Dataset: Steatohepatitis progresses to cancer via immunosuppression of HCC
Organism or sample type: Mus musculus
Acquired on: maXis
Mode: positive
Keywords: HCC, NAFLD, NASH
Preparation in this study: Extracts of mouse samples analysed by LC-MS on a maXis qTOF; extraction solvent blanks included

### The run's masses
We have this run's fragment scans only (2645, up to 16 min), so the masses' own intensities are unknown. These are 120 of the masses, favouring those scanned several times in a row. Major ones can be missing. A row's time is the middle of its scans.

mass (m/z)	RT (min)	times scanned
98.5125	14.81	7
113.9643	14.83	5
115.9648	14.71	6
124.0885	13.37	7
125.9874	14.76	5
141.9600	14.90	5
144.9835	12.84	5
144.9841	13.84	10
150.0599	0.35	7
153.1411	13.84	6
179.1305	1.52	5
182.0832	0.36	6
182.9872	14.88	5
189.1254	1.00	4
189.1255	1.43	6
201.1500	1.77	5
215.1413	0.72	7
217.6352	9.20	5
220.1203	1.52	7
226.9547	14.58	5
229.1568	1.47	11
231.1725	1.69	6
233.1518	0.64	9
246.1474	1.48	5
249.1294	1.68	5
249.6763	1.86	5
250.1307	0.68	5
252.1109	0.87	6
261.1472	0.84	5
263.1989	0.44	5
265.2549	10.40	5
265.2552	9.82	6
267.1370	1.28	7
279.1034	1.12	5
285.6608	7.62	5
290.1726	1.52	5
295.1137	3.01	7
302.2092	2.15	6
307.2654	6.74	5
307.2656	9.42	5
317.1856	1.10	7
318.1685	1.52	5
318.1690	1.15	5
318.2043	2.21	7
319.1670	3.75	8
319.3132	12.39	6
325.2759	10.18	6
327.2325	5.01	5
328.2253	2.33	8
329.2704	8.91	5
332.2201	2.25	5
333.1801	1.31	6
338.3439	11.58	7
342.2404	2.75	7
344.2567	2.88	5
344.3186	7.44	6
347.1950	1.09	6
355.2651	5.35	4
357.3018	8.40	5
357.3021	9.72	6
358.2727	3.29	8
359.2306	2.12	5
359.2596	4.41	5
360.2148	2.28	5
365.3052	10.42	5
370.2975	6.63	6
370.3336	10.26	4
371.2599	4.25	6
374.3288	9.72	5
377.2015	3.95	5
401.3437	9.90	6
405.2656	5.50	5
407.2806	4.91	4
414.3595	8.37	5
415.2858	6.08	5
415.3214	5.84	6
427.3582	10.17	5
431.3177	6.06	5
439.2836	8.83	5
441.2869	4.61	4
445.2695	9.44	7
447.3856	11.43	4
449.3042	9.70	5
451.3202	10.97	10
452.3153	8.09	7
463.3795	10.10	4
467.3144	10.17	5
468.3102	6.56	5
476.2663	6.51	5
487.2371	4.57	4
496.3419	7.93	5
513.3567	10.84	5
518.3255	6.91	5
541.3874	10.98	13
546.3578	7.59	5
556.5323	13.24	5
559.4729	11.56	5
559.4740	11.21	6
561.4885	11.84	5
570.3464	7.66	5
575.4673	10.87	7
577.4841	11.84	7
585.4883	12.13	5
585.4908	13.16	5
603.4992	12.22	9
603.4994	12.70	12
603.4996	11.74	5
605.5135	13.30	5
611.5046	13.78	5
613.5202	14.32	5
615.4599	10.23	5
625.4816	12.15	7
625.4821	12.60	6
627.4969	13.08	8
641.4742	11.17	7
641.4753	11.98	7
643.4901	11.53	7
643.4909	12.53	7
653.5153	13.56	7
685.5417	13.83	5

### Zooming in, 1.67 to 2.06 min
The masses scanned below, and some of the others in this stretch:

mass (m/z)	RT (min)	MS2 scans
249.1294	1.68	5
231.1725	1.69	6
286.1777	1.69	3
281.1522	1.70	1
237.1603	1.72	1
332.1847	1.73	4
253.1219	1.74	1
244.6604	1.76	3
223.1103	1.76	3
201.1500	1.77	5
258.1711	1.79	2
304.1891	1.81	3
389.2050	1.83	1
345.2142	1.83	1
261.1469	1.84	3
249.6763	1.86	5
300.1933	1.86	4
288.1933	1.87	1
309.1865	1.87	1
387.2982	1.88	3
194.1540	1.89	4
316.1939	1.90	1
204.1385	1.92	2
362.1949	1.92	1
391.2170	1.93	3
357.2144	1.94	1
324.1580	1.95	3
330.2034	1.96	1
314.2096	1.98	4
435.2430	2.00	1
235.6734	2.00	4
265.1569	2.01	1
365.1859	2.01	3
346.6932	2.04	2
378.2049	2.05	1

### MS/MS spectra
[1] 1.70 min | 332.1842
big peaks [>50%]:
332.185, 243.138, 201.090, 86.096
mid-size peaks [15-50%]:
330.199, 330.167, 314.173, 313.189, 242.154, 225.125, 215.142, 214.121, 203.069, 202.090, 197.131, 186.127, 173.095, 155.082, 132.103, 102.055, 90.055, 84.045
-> C14H26N3O6+; most likely C14H25N3O6 as [M+H]+. No structure assigned.

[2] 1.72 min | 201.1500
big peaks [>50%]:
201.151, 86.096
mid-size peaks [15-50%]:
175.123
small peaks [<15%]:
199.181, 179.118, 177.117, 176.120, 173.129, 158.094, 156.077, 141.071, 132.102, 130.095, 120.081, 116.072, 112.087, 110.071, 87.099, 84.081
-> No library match. No confident formula.

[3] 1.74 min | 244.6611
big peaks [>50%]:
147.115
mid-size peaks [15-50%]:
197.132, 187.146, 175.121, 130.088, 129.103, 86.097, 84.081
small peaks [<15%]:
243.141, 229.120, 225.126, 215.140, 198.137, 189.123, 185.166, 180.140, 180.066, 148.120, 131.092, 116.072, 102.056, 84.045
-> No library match. No confident formula.

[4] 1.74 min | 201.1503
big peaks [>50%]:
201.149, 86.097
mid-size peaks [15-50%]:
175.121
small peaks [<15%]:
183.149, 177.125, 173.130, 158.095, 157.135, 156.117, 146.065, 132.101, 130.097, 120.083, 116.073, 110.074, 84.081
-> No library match. No confident formula.

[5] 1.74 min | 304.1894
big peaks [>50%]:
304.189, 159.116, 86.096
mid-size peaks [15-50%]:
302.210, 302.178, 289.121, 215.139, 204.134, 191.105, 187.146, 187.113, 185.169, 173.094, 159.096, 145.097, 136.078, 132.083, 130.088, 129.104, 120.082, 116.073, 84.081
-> Tentative composition C13H26N3O5+.
Ranked candidates for C13H25N3O5 [M+H]+:
- Leu-Thr-Ala, CC(C)CC(N)C(=O)NC(C(=O)NC(C)C(=O)O)C(C)O (0.06)
- Ile-Ala-Thr, CCC(C)C(N)C(=O)NC(C)C(=O)NC(C(=O)O)C(C)O (0.04)
- CCC(NC(=O)C(CO)NC(=O)C(N)C(C)CC)C(=O)O (in silico) (0.04)
- Ile-Thr-Ala, CCC(C)C(N)C(=O)NC(C(=O)NC(C)C(=O)O)C(C)O (0.04)
- other (0.82)

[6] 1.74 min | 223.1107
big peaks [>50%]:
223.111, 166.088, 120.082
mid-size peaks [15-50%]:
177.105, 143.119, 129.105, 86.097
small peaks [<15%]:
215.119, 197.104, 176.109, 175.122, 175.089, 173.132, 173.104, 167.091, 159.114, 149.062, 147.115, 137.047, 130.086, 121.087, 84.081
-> [M+H]+ of C11H14N2O3: Glycyl-phenylalanine, NCC(=O)NC(Cc1ccccc1)C(=O)O, or an isomer much like it. Class: Carboxylic acids and derivatives.

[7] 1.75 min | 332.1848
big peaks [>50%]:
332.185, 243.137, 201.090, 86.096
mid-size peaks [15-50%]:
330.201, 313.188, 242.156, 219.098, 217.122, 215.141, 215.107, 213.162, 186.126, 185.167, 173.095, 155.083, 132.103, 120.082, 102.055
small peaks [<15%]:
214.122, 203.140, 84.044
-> C14H26N3O6+; most likely C14H25N3O6 as [M+H]+. No structure assigned.

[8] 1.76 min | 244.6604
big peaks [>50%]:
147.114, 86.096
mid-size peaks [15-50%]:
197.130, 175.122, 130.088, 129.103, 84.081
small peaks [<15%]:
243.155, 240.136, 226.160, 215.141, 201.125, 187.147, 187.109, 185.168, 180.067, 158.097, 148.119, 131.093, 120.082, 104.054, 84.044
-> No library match. No confident formula.

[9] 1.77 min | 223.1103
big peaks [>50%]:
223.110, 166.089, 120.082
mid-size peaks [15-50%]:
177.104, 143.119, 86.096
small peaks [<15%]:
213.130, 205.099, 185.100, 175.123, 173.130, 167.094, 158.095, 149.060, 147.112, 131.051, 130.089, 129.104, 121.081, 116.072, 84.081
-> [M+H]+ of C11H14N2O3: Glycyl-phenylalanine, NCC(=O)NC(Cc1ccccc1)C(=O)O, or an isomer much like it. Class: Carboxylic acids and derivatives.

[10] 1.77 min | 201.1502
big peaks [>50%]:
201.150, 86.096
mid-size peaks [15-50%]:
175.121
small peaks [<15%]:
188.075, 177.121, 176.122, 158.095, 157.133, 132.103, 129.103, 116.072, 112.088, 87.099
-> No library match. No confident formula.

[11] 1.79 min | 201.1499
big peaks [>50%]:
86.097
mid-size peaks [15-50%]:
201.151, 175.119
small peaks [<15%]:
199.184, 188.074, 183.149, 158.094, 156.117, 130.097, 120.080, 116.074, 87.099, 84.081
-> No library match. No confident formula.

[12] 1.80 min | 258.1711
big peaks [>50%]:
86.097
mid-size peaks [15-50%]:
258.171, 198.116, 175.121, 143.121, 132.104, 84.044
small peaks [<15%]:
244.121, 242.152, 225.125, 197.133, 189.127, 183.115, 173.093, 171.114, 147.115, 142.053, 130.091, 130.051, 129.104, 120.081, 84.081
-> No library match. Candidate ion formulas, none certain: C13H24NO4+ 0.26. Low-mass fragments fit 86.097 C5H12N+, 84.081 C5H10N+. Possible markers: 86.097 (leucine or isoleucine immonium).

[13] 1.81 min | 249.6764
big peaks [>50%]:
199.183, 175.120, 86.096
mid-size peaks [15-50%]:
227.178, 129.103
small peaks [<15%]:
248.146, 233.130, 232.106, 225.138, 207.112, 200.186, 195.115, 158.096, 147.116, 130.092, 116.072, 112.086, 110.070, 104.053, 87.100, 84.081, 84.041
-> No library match. No confident formula.

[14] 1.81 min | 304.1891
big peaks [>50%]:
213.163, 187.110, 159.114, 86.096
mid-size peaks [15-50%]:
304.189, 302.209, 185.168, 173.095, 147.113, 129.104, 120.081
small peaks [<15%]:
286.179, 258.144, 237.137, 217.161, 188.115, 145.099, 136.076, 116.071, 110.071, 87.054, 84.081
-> C13H26N3O5+; most likely C13H25N3O5 as [M+H]+. No structure assigned.

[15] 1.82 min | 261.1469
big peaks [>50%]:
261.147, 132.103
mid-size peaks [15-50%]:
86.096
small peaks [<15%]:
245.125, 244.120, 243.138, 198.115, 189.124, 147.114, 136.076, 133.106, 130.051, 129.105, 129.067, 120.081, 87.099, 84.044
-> [M+H]+ of C11H20N2O5. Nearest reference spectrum gamma-Glutamylleucine, CC(C)CC(N=C(O)CCC(N)C(=O)O)C(=O)O; the fit is partial, so an isomer is as likely. Class: Organic acids and derivatives > Carboxylic acids and derivatives.

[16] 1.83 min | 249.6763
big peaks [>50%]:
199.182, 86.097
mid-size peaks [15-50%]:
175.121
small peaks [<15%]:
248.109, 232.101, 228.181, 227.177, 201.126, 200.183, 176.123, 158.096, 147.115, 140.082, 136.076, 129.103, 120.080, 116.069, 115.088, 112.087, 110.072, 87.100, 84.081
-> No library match. No confident formula.

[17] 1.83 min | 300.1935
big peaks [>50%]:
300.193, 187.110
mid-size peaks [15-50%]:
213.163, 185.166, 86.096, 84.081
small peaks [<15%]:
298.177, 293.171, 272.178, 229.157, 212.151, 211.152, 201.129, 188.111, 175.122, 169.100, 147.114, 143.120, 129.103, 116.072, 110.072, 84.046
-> C14H26N3O4+; most likely C14H25N3O4 as [M+H]+. No structure assigned.
Ranked candidates for C14H25N3O4 [M+H]+:
- Ile-Pro-Ala, CCC(C)C(N)C(=O)N1CCCC1C(=O)NC(C)C(=O)O (0.14)
- Leu-Pro-Ala, CC(C)CC(N)C(=O)N1CCCC1C(=O)NC(C)C(=O)O (0.10)
- other (0.76)

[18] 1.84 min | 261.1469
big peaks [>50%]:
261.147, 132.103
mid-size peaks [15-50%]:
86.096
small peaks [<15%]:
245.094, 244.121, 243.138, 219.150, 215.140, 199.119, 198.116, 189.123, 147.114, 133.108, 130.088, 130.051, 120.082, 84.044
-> Level 3: C11H20N2O5 | [M+H]+ | gamma-Glutamylleucine or isomer | CC(C)CC(N=C(O)CCC(N)C(=O)O)C(=O)O. Compound class: Carboxylic acids and derivatives.

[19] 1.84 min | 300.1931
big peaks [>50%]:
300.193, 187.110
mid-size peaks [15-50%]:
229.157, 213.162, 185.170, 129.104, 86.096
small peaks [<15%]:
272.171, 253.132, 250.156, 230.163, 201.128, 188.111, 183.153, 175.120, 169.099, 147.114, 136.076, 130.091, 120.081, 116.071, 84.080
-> C14H26N3O4+; most likely C14H25N3O4 as [M+H]+. No structure assigned.
Ranked candidates for C14H25N3O4 [M+H]+:
- Ile-Pro-Ala, CCC(C)C(N)C(=O)N1CCCC1C(=O)NC(C)C(=O)O (0.14)
- Leu-Pro-Ala, CC(C)CC(N)C(=O)N1CCCC1C(=O)NC(C)C(=O)O (0.10)
- other (0.76)

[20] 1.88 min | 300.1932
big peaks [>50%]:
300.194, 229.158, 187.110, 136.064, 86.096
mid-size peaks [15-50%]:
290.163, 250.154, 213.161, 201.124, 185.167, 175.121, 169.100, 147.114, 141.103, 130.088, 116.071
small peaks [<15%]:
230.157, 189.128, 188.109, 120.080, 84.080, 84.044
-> C14H26N3O4+; most likely C14H25N3O4 as [M+H]+. No structure assigned. A better scan would help confirm this.
Ranked candidates for C14H25N3O4 [M+H]+:
- Ala-Pro-Ile, CCC(C)C(NC(=O)C1CCCN1C(=O)C(C)N)C(=O)O (0.09)
- Ala-Pro-Leu, CC(C)CC(NC(=O)C1CCCN1C(=O)C(C)N)C(=O)O (0.04)
- other (0.87)

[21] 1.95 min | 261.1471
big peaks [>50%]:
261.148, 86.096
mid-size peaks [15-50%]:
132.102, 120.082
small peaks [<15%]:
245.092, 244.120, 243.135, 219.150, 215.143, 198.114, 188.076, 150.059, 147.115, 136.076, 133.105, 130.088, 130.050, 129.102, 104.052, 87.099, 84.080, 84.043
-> Formula C11H20N2O5, ion [M+H]+. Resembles gamma-Glutamylleucine (CC(C)CC(N=C(O)CCC(N)C(=O)O)C(=O)O) but not peak for peak; possibly an isomer. Class: Organic acids and derivatives > Carboxylic acids and derivatives.

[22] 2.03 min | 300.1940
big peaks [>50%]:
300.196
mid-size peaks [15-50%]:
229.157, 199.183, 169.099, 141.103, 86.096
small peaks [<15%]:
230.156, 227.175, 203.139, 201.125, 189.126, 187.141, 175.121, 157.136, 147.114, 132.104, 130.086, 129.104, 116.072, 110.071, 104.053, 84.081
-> C14H26N3O4+; most likely C14H25N3O4 as [M+H]+. No structure assigned.
Ranked candidates for C14H25N3O4 [M+H]+:
- Ala-Pro-Ile, CCC(C)C(NC(=O)C1CCCN1C(=O)C(C)N)C(=O)O (0.14)
- Ala-Pro-Leu, CC(C)CC(NC(=O)C1CCCN1C(=O)C(C)N)C(=O)O (0.07)
- other (0.79)

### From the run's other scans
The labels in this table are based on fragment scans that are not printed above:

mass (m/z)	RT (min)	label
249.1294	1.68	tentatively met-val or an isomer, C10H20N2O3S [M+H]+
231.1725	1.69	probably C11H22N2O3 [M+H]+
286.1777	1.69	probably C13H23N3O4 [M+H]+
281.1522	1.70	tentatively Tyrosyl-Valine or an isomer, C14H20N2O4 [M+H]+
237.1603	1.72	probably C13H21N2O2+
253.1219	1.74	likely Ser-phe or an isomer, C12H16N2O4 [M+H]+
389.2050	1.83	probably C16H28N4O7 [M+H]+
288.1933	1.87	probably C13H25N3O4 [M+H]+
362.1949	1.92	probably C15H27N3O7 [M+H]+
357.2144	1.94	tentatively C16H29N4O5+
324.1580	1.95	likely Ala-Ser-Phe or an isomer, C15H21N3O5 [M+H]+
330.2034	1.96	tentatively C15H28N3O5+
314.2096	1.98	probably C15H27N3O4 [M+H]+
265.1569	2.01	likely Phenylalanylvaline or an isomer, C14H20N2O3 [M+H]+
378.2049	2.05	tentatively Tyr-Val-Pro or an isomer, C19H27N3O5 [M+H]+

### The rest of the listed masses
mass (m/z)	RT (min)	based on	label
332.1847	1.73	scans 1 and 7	probably C14H25N3O6 [M+H]+
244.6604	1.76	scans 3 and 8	unknown
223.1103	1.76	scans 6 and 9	Glycyl-phenylalanine or an isomer, C11H14N2O3 [M+H]+
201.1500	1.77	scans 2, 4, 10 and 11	unknown
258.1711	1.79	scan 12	unknown
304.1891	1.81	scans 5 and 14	probably C13H25N3O5 [M+H]+
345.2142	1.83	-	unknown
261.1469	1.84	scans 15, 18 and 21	tentatively gamma-Glutamylleucine or an isomer, C11H20N2O5 [M+H]+
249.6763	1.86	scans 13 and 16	unknown
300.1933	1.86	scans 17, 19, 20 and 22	probably C14H25N3O4 [M+H]+
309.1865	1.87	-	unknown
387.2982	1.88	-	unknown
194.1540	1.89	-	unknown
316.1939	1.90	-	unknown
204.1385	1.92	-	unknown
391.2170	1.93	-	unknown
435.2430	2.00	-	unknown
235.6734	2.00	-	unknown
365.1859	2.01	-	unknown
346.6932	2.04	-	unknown